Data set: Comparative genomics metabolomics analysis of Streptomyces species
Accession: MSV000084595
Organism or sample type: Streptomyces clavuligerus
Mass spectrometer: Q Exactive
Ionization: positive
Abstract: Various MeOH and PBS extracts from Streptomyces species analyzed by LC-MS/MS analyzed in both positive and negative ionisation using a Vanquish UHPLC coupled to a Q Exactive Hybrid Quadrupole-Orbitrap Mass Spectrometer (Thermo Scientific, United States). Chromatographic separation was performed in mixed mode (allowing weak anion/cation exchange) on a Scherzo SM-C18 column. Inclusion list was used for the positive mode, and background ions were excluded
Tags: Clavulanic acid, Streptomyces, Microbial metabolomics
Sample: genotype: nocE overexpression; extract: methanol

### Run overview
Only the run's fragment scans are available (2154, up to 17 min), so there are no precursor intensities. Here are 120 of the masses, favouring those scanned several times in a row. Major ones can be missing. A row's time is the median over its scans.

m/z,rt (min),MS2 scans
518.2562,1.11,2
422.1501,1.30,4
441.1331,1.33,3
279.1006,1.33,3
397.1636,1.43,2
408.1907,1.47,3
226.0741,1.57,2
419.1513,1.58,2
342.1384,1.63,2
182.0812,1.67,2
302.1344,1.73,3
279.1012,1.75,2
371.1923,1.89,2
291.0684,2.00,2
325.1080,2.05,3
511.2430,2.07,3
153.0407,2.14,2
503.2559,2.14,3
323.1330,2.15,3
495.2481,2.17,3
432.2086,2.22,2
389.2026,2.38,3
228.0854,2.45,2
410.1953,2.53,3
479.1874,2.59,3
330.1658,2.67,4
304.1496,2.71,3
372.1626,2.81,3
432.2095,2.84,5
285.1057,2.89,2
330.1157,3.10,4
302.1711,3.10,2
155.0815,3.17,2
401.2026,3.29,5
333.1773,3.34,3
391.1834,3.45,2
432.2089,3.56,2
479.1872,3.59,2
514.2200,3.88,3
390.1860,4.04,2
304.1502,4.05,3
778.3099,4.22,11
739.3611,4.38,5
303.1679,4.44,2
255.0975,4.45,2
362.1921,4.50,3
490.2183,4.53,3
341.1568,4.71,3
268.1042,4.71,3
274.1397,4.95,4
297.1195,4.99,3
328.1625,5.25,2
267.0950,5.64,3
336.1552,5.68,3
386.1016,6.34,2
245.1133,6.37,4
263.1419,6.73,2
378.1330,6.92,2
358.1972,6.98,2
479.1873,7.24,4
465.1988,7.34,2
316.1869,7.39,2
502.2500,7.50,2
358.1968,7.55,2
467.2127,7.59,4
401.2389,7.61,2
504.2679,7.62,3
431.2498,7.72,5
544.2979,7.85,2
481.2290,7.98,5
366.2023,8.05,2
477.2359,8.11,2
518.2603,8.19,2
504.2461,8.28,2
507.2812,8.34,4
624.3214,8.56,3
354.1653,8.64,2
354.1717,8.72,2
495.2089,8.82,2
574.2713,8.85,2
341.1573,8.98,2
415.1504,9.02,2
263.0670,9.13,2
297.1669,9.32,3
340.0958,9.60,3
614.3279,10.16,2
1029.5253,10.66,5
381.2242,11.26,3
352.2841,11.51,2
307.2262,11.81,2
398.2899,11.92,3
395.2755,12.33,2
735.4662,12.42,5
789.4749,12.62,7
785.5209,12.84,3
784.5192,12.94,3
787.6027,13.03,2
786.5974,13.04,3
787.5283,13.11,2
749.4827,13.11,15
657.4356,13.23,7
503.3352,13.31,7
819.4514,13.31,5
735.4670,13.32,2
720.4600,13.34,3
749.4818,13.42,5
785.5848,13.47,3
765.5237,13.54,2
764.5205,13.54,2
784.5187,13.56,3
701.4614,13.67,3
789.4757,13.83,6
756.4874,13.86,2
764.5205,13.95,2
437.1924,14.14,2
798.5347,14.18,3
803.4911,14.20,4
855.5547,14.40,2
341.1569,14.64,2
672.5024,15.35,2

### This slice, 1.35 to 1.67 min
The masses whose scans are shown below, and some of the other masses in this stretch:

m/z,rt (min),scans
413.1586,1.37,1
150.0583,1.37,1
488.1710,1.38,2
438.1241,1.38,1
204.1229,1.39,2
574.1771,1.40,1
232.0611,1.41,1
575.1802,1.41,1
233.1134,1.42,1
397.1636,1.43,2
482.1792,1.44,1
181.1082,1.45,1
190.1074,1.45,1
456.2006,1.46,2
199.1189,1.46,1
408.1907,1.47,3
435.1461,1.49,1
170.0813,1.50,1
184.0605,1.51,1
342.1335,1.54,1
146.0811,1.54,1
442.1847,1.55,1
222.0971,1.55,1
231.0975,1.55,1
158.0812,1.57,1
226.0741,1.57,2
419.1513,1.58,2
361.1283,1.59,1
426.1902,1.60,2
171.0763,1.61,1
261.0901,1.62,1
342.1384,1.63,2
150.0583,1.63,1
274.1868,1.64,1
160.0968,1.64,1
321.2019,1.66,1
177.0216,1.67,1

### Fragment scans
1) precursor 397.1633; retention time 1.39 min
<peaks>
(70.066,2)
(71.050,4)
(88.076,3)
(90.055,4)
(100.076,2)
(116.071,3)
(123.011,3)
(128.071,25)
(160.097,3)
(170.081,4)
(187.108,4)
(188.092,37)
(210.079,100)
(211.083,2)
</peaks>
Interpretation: Small ions: 128.071 C6H10NO2+. Formula candidates: C15H29N2O8S+ 0.13.

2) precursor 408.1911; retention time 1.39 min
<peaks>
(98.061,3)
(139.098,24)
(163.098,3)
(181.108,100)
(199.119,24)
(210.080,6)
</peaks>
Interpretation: Small ions: 139.098 C6H11N4+. Formula candidates: C15H30N5O6S+ 0.19.

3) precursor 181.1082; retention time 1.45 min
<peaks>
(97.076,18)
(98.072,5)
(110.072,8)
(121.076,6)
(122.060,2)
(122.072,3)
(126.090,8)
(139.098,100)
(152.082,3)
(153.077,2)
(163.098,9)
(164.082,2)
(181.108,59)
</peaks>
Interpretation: Ion formula C8H13N4O+; adduct and structure open. Estimated probability 1.00.
Fragment ions:
- 97.076 C5H9N2+ (loss of C3H4N2O)
- 98.072 C4H8N3+ (loss of C4H5NO)
- 110.072 C5H8N3+ (loss of C3H5NO)
- 121.076 C7H9N2+ (loss of CH4N2O)
- 139.098 C6H11N4+ (loss of C2H2O)
- 163.098 C8H11N4+ (loss of H2O)
- 181.108 C8H13N4O+ precursor

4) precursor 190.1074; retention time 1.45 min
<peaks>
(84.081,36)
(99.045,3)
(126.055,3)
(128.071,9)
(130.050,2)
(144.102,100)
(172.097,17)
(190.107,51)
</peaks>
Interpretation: Ion formula C8H16NO4+; adduct and structure open. Estimated probability 1.00. Likely class: Carboxylic acids and derivatives.
Fragment ions:
- 84.081 C5H10N+ (loss of C3H6O4)
- 128.071 C6H10NO2+ (loss of C2H6O2)
- 144.102 C7H14NO2+ (loss of CH2O2)
- 172.097 C8H14NO3+ (loss of H2O)
- 190.107 C8H16NO4+ precursor

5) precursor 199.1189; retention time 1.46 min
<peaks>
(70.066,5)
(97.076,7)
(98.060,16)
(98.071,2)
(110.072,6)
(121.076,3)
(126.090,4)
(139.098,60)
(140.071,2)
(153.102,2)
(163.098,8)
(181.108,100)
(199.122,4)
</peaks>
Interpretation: Ion formula C8H15N4O2+; adduct and structure open. Estimated probability 1.00.
Fragment ions:
- 70.066 C4H8N+ (loss of C4H7N3O2)
- 97.076 C5H9N2+ (loss of C3H6N2O2)
- 98.060 C5H8NO+ (loss of C3H7N3O)
- 110.072 C5H8N3+ (loss of C3H7NO2)
- 139.098 C6H11N4+ (loss of C2H4O2)
- 163.098 C8H11N4+ (loss of 2 H2O)
- 181.108 C8H13N4O+ (loss of H2O)

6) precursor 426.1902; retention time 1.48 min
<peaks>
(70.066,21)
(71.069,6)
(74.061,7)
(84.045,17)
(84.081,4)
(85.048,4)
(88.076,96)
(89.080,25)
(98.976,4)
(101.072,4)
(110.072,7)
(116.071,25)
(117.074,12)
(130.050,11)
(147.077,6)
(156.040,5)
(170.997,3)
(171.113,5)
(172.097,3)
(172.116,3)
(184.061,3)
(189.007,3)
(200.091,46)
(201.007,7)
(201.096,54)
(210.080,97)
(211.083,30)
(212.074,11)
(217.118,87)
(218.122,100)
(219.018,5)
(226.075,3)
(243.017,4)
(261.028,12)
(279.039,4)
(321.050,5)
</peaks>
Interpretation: Small ions: 147.077 C5H11N2O3+, 130.050 C5H8NO3+, 116.071 C5H10NO2+, 110.072 C5H8N3+, 88.076 C4H10NO+, 84.045 C4H6NO+, 70.066 C4H8N+.

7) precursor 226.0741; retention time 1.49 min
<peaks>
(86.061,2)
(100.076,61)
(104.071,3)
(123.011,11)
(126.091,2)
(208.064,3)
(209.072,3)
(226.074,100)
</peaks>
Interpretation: [M+H]+ of C7H15NO5S; best candidate, uncertain: 3-(4-oxidomorpholin-4-ium-4-yl)propane-1-sulfonic acid, O=S(=O)(O)CCC[N+]1([O-])CCOCC1. Estimated probability 0.56. Likely class: Organic sulfonic acids and derivatives.
Candidates for C7H15NO5S [M+H]+, with the chance of each:
- 3-(4-oxidomorpholin-4-ium-4-yl)propane-1-sulfonic acid, O=S(=O)(O)CCC[N+]1([O-])CCOCC1 (0.56)
- not listed (0.44)
Fragment ions:
- 86.061 C4H8NO+ (loss of C3H8O4S)
- 100.076 C5H10NO+ (loss of C2H6O4S)
- 104.071 C4H10NO2+ (loss of C3H6O3S)
- 123.011 C3H7O3S+ (loss of C4H9NO2)
- 208.064 C7H14NO4S+ (loss of H2O)
- 226.074 C7H16NO5S+ precursor

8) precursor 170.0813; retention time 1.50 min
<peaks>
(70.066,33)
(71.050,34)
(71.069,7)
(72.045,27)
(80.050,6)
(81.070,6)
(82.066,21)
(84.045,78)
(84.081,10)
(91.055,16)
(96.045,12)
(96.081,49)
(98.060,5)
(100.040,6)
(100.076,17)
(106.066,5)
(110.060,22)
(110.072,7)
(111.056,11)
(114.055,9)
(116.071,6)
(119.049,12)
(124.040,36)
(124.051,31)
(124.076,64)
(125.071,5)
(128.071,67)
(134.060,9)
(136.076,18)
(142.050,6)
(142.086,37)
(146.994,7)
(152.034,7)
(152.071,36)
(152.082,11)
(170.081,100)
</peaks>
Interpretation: Ion formula C8H12NO3+; adduct and structure open. Estimated probability 0.99.
Fragment ions:
- 70.066 C4H8N+ (loss of C4H4O3)
- 71.050 C4H7O+ (loss of C4H5NO2)
- 72.045 C3H6NO+ (loss of C5H6O2)
- 80.050 C5H6N+ (loss of C3H6O3)
- 81.070 C6H9+ (loss of C2H3NO3)
- 82.066 C5H8N+ (loss of C3H4O3)
- 84.045 C4H6NO+ (loss of C4H6O2)
- 84.081 C5H10N+ (loss of C3H2O3)
- 91.055 C7H7+ (loss of CH5NO3)
- 96.045 C5H6NO+ (loss of C3H6O2)
- 96.081 C6H10N+ (loss of C2H2O3)
- 98.060 C5H8NO+ (loss of C3H4O2)
- 100.040 C4H6NO2+ (loss of C4H6O)
- 100.076 C5H10NO+ (loss of C3H2O2)
- 106.066 C7H8N+ (loss of CH2O2 + H2O)
- 110.060 C6H8NO+ (loss of C2H4O2)
- 114.055 C5H8NO2+ (loss of C3H4O)
- 116.071 C5H10NO2+ (loss of C3H2O)
- 124.040 C6H6NO2+ (loss of C2H6O)
- 124.076 C7H10NO+ (loss of CH2O2)
- 128.071 C6H10NO2+ (loss of C2H2O)
- 134.060 C8H8NO+ (loss of 2 H2O)
- 142.050 C6H8NO3+ (loss of C2H4)
- 142.086 C7H12NO2+ (loss of CO)
- 152.071 C8H10NO2+ (loss of H2O)
- 170.081 C8H12NO3+ precursor

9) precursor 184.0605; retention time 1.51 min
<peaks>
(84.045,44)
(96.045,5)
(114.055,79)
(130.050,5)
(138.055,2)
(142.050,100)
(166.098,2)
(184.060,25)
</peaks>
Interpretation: [M+H-H2O]+ of C8H11NO5; best candidate, uncertain: 1-(2-carboxyethyl)-5-oxopyrrolidine-2-carboxylic acid, O=C(O)CCN1C(=O)CCC1C(=O)O. Estimated probability 0.53. Likely class: Carboxylic acids and derivatives.
Candidates, with the chance of each:
- 1-(2-carboxyethyl)-5-oxopyrrolidine-2-carboxylic acid, O=C(O)CCN1C(=O)CCC1C(=O)O as [M+H-H2O]+ (0.53)
- 2-(1-carboxyethylamino)pentanedioic acid, CC(NC(CCC(=O)O)C(=O)O)C(=O)O as [M+H-2H2O]+ (0.04)
- not listed (0.43)
Fragment ions:
- 84.045 C4H6NO+ (loss of C4H4O3)
- 96.045 C5H6NO+ (loss of C3H4O3)
- 114.055 C5H8NO2+ (loss of C3H2O2)
- 130.050 C5H8NO3+ (loss of C3H2O)
- 142.050 C6H8NO3+ (loss of C2H2O)
- 184.060 C8H10NO4+ precursor

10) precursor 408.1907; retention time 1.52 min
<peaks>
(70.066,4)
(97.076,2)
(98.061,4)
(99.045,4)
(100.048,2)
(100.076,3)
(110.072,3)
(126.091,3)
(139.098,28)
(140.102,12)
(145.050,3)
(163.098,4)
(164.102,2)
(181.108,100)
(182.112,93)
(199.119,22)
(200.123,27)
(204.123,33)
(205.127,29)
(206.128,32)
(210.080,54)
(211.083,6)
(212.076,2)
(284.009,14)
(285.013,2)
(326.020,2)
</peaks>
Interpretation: Small ions: 139.098 C6H11N4+. Formula candidates: C15H30N5O6S+ 0.20.

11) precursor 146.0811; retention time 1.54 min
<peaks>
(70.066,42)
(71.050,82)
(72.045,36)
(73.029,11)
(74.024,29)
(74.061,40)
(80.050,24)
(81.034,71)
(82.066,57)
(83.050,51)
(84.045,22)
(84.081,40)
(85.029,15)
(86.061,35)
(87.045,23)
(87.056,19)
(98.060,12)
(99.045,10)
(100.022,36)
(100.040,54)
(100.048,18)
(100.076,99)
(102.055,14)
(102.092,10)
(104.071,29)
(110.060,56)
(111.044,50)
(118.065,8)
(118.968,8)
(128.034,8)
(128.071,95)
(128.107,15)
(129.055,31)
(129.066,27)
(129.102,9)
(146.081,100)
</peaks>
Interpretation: Ion C6H12NO3+, likely [M+H]+ of C6H11NO3; structure open. Estimated probability 0.76.
Fragment ions:
- 70.066 C4H8N+ (loss of C2H4O3)
- 71.050 C4H7O+ (loss of C2H5NO2)
- 72.045 C3H6NO+ (loss of C3H6O2)
- 73.029 C3H5O2+ (loss of C3H7NO)
- 74.024 C2H4NO2+ (loss of C4H8O)
- 74.061 C3H8NO+ (loss of C3H4O2)
- 80.050 C5H6N+
- 81.034 C5H5O+
- 82.066 C5H8N+ (loss of CH2O2 + H2O)
- 83.050 C5H7O+ (loss of CH5NO2)
- 84.045 C4H6NO+ (loss of C2H6O2)
- 84.081 C5H10N+ (loss of CH2O3)
- 85.029 C4H5O2+ (loss of C2H7NO)
- 86.061 C4H8NO+ (loss of C2H4O2)
- 87.045 C4H7O2+ (loss of C2H5NO)
- 98.060 C5H8NO+ (loss of CH4O2)
- 99.045 C5H7O2+ (loss of CH5NO)
- 100.040 C4H6NO2+ (loss of C2H6O)
- 100.076 C5H10NO+ (loss of CH2O2)
- 102.055 C4H8NO2+ (loss of C2H4O)
- 102.092 C5H12NO+ (loss of CO2)
- 104.071 C4H10NO2+ (loss of C2H2O)
- 110.060 C6H8NO+ (loss of 2 H2O)
- 111.044 C6H7O2+ (loss of H2O + NH3)
- 128.071 C6H10NO2+ (loss of H2O)
- 129.055 C6H9O3+ (loss of NH3)
- 146.081 C6H12NO3+ precursor

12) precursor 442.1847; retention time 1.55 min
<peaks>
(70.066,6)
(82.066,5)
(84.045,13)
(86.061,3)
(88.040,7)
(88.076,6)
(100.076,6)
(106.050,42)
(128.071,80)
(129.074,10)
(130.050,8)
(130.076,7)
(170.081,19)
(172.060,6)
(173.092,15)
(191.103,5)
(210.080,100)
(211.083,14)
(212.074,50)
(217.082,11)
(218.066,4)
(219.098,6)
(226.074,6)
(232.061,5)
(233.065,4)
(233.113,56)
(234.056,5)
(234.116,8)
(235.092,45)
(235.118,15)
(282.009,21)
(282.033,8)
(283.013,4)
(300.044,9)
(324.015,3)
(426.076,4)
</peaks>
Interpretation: Small ions: 173.092 C7H13N2O3+, 170.081 C8H12NO3+, 130.050 C5H8NO3+, 128.071 C6H10NO2+, 106.050 C3H8NO3+, 100.076 C5H10NO+, 88.076 C4H10NO+, 88.040 C3H6NO2+, 84.045 C4H6NO+, 82.066 C5H8N+, 70.066 C4H8N+.

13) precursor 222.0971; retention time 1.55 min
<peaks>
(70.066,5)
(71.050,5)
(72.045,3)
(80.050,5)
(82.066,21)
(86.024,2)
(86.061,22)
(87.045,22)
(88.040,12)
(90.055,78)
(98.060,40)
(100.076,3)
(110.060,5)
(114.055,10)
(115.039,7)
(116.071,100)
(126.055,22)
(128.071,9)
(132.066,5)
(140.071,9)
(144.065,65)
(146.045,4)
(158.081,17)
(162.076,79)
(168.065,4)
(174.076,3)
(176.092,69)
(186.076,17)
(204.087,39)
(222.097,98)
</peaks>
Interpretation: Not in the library, but it fragments like a known compound (O=C(O)CC(NCC(O)C(O)CO)C(=O)O) offset by -15.9949 = -O. So [M+H]+ of C8H15NO6. Treat the relationship as a lead only.
Fragment ions:
- 71.050 C4H7O+ (loss of C4H9NO5)
- 72.045 C3H6NO+ (loss of C5H10O5)
- 80.050 C5H6N+
- 86.024 C3H4NO2+ (loss of C5H12O4)
- 86.061 C4H8NO+ (loss of C4H8O5)
- 87.045 C4H7O2+ (loss of C4H9NO4)
- 88.040 C3H6NO2+ (loss of C5H10O4)
- 98.060 C5H8NO+ (loss of C3H8O5)
- 114.055 C5H8NO2+ (loss of C3H8O4)
- 116.071 C5H10NO2+ (loss of C3H6O4)
- 126.055 C6H8NO2+
- 132.066 C5H10NO3+ (loss of C3H6O3)
- 140.071 C7H10NO2+
- 144.065 C6H10NO3+ (loss of C2H6O3)
- 146.045 C5H8NO4+ (loss of C3H8O2)
- 158.081 C7H12NO3+ (loss of CH2O2 + H2O)
- 162.076 C6H12NO4+ (loss of C2H4O2)
- 168.065 C8H10NO3+ (loss of 3 H2O)
- 174.076 C7H12NO4+ (loss of CH4O2)
- 176.092 C7H14NO4+ (loss of CH2O2)
- 186.076 C8H12NO4+ (loss of 2 H2O)
- 204.087 C8H14NO5+ (loss of H2O)
- 222.097 C8H16NO6+ precursor

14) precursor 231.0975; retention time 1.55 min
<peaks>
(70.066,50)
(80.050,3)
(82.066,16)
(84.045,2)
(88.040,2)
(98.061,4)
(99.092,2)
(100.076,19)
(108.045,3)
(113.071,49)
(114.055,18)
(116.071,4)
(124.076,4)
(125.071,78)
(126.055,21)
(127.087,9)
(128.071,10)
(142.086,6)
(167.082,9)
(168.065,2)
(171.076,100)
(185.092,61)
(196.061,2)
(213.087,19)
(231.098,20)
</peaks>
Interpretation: Ion formula C9H15N2O5+; adduct and structure open. Estimated probability 1.00. Likely class: Carboxylic acids and derivatives.
Fragment ions:
- 70.066 C4H8N+ (loss of C5H7NO5)
- 82.066 C5H8N+ (loss of C4H7NO5)
- 98.061 C5H8NO+ (loss of C4H7NO4)
- 100.076 C5H10NO+ (loss of C4H5NO4)
- 113.071 C5H9N2O+ (loss of C4H6O4)
- 114.055 C5H8NO2+ (loss of C4H7NO3)
- 125.071 C6H9N2O+ (loss of C3H6O4)
- 126.055 C6H8NO2+ (loss of C3H7NO3)
- 127.087 C6H11N2O+ (loss of C3H4O4)
- 128.071 C6H10NO2+ (loss of C3H5NO3)
- 142.086 C7H12NO2+ (loss of C2H3NO3)
- 167.082 C8H11N2O2+ (loss of CH2O2 + H2O)
- 171.076 C7H11N2O3+ (loss of C2H4O2)
- 185.092 C8H13N2O3+ (loss of CH2O2)
- 213.087 C9H13N2O4+ (loss of H2O)
- 231.098 C9H15N2O5+ precursor

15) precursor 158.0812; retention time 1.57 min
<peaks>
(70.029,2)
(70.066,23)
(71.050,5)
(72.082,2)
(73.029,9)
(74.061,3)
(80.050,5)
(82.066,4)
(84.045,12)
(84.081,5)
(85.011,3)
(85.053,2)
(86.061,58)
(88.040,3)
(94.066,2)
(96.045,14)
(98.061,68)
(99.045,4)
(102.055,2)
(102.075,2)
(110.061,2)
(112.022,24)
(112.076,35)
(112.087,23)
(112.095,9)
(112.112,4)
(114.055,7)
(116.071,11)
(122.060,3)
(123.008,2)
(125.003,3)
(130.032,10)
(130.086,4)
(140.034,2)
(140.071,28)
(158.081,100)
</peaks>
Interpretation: Ion formula C7H12NO3+; adduct and structure open. Estimated probability 0.99.
Fragment ions:
- 70.066 C4H8N+ (loss of C3H4O3)
- 71.050 C4H7O+ (loss of C3H5NO2)
- 73.029 C3H5O2+ (loss of C4H7NO)
- 74.061 C3H8NO+ (loss of C4H4O2)
- 80.050 C5H6N+ (loss of C2H6O3)
- 82.066 C5H8N+ (loss of C2H4O3)
- 84.045 C4H6NO+ (loss of C3H6O2)
- 84.081 C5H10N+ (loss of C2H2O3)
- 86.061 C4H8NO+ (loss of C3H4O2)
- 88.040 C3H6NO2+ (loss of C4H6O)
- 96.045 C5H6NO+ (loss of C2H6O2)
- 98.061 C5H8NO+ (loss of C2H4O2)
- 99.045 C5H7O2+ (loss of C2H5NO)
- 112.076 C6H10NO+ (loss of CH2O2)
- 114.055 C5H8NO2+ (loss of C2H4O)
- 116.071 C5H10NO2+ (loss of C2H2O)
- 122.060 C7H8NO+ (loss of 2 H2O)
- 130.086 C6H12NO2+ (loss of CO)
- 140.071 C7H10NO2+ (loss of H2O)
- 158.081 C7H12NO3+ precursor

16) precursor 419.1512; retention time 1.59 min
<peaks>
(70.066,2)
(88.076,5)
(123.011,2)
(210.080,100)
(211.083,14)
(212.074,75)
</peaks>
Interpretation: Ion formula C14H31N2O8S2+; adduct and structure open. Estimated probability 0.97. Likely class: Oxazinanes.
Fragment ions:
- 88.076 C4H10NO+
- 210.080 C7H16NO4S+
- 212.074 C10H14NO2S+

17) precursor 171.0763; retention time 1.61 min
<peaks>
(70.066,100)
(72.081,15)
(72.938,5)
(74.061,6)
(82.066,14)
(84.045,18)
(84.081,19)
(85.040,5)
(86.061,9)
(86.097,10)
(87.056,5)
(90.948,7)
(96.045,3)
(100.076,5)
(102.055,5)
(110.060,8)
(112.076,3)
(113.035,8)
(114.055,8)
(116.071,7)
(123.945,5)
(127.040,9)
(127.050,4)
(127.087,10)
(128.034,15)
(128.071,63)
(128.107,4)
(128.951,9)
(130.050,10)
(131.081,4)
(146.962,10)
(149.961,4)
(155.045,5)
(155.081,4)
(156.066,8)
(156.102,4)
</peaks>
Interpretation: Ion formula C7H11N2O3+; adduct and structure open. Estimated probability 0.99.
Fragment ions:
- 70.066 C4H8N+ (loss of C3H3NO3)
- 72.081 C4H10N+ (loss of C3HNO3)
- 74.061 C3H8NO+ (loss of C4H3NO2)
- 82.066 C5H8N+ (loss of C2H3NO3)
- 84.045 C4H6NO+ (loss of C3H5NO2)
- 84.081 C5H10N+ (loss of C2HNO3)
- 85.040 C3H5N2O+ (loss of C4H6O2)
- 86.061 C4H8NO+ (loss of C3H3NO2)
- 87.056 C3H7N2O+ (loss of C4H4O2)
- 100.076 C5H10NO+ (loss of C2HNO2)
- 102.055 C4H8NO2+ (loss of C3H3NO)
- 110.060 C6H8NO+ (loss of CH3NO2)
- 113.035 C4H5N2O2+ (loss of C3H6O)
- 114.055 C5H8NO2+ (loss of C2H3NO)
- 116.071 C5H10NO2+ (loss of C2HNO)
- 127.040 C6H7O3+ (loss of CH4N2)
- 127.087 C6H11N2O+ (loss of CO2)
- 128.034 C5H6NO3+ (loss of C2H5N)
- 128.071 C6H10NO2+ (loss of HNCO)
- 130.050 C5H8NO3+ (loss of C2H3N)
- 155.045 C6H7N2O3+ (loss of CH4)

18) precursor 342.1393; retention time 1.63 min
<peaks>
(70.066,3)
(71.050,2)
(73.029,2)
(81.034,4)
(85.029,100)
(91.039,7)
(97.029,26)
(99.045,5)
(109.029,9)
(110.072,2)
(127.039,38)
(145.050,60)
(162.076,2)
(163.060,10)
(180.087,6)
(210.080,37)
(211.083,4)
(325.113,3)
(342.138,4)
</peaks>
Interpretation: Ion C12H24NO10+, likely [M+NH4]+ of C12H20O10; structure open. Estimated probability 0.99.
Candidates for C12H20O10 [M+NH4]+, with the chance of each:
- OCC1OC(OC2(CO)OC3COC2C3O)C(O)C(O)C1O (0.05)
- OCC1OC(OC2C3COC(O3)C(O)C2O)C(O)C(O)C1O (0.05)
- OCC1OC2OC3C(OC(CO)C(O)C3O)OC2C(O)C1O (0.04)
- not listed (0.86)
Fragment ions:
- 81.034 C5H5O+
- 85.029 C4H5O2+
- 91.039 C3H7O3+
- 97.029 C5H5O2+
- 99.045 C5H7O2+
- 109.029 C6H5O2+
- 127.039 C6H7O3+
- 145.050 C6H9O4+ (loss of C6H15NO6)
- 163.060 C6H11O5+ (loss of C6H13NO5)
- 180.087 C6H14NO5+ (loss of C6H10O5)
- 342.138 C12H24NO10+ precursor

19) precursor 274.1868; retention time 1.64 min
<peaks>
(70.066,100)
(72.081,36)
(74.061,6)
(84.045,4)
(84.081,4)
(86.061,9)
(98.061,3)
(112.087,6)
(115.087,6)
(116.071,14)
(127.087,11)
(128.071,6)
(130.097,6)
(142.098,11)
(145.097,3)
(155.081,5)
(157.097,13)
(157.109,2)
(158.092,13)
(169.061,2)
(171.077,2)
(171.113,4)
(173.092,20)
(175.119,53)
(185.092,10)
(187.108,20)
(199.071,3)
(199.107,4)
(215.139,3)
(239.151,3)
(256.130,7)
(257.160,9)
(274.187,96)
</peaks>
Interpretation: Ion C11H24N5O3+, likely [M+H]+ of C11H23N5O3; structure open. Estimated probability 0.96. Likely class: Carboxylic acids and derivatives.
Fragment ions:
- 70.066 C4H8N+
- 72.081 C4H10N+
- 74.061 C3H8NO+
- 84.081 C5H10N+ (loss of C6H14N4O3)
- 86.061 C4H8NO+ (loss of C7H16N4O2)
- 112.087 C5H10N3+ (loss of C6H14N2O3)
- 115.087 C5H11N2O+ (loss of C6H13N3O2)
- 116.071 C5H10NO2+ (loss of C6H14N4O)
- 127.087 C6H11N2O+ (loss of C5H13N3O2)
- 128.071 C6H10NO2+ (loss of C5H14N4O)
- 130.097 C5H12N3O+ (loss of C6H12N2O2)
- 142.098 C6H12N3O+ (loss of C5H12N2O2)
- 155.081 C7H11N2O2+ (loss of C4H13N3O)
- 157.097 C7H13N2O2+ (loss of C4H11N3O)
- 158.092 C6H12N3O2+ (loss of C5H12N2O)
- 173.092 C7H13N2O3+ (loss of C4H11N3)
- 175.119 C6H15N4O2+ (loss of C5H9NO)
- 187.108 C8H15N2O3+ (loss of C3H9N3)
- 274.187 C11H24N5O3+ precursor

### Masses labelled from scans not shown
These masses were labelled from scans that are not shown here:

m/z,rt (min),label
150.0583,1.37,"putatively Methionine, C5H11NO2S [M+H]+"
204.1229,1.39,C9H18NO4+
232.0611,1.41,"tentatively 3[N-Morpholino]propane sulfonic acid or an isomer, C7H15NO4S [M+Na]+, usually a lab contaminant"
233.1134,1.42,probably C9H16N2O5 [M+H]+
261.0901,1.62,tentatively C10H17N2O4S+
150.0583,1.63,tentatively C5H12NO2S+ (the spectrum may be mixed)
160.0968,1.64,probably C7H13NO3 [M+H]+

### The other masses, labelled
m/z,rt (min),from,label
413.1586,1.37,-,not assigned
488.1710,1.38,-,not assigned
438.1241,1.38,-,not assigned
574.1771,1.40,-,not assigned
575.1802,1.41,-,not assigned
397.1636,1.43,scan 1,not assigned
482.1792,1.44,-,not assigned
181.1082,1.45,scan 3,C8H13N4O+
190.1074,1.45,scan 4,C8H16NO4+
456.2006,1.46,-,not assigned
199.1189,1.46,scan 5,C8H15N4O2+
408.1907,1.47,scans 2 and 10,not assigned
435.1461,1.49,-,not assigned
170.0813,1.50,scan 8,C8H12NO3+
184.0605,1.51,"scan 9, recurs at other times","tentatively 1-(2-carboxyethyl)-5-oxopyrrolidine-2-carboxylic acid, C8H11NO5 [M+H-H2O]+ (perhaps background, or a peak's tail)"
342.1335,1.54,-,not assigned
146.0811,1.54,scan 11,probably C6H11NO3 [M+H]+
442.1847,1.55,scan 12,not assigned
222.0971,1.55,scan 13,probably C8H15NO6 [M+H]+
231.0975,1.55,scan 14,C9H15N2O5+
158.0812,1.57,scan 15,C7H12NO3+
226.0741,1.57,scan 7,"tentatively 3-(4-oxidomorpholin-4-ium-4-yl)propane-1-sulfonic acid, C7H15NO5S [M+H]+"
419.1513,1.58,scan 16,C14H31N2O8S2+
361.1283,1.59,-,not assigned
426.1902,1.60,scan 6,not assigned
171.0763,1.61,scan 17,C7H11N2O3+
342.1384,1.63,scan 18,probably C12H20O10 [M+NH4]+
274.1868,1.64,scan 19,probably C11H23N5O3 [M+H]+
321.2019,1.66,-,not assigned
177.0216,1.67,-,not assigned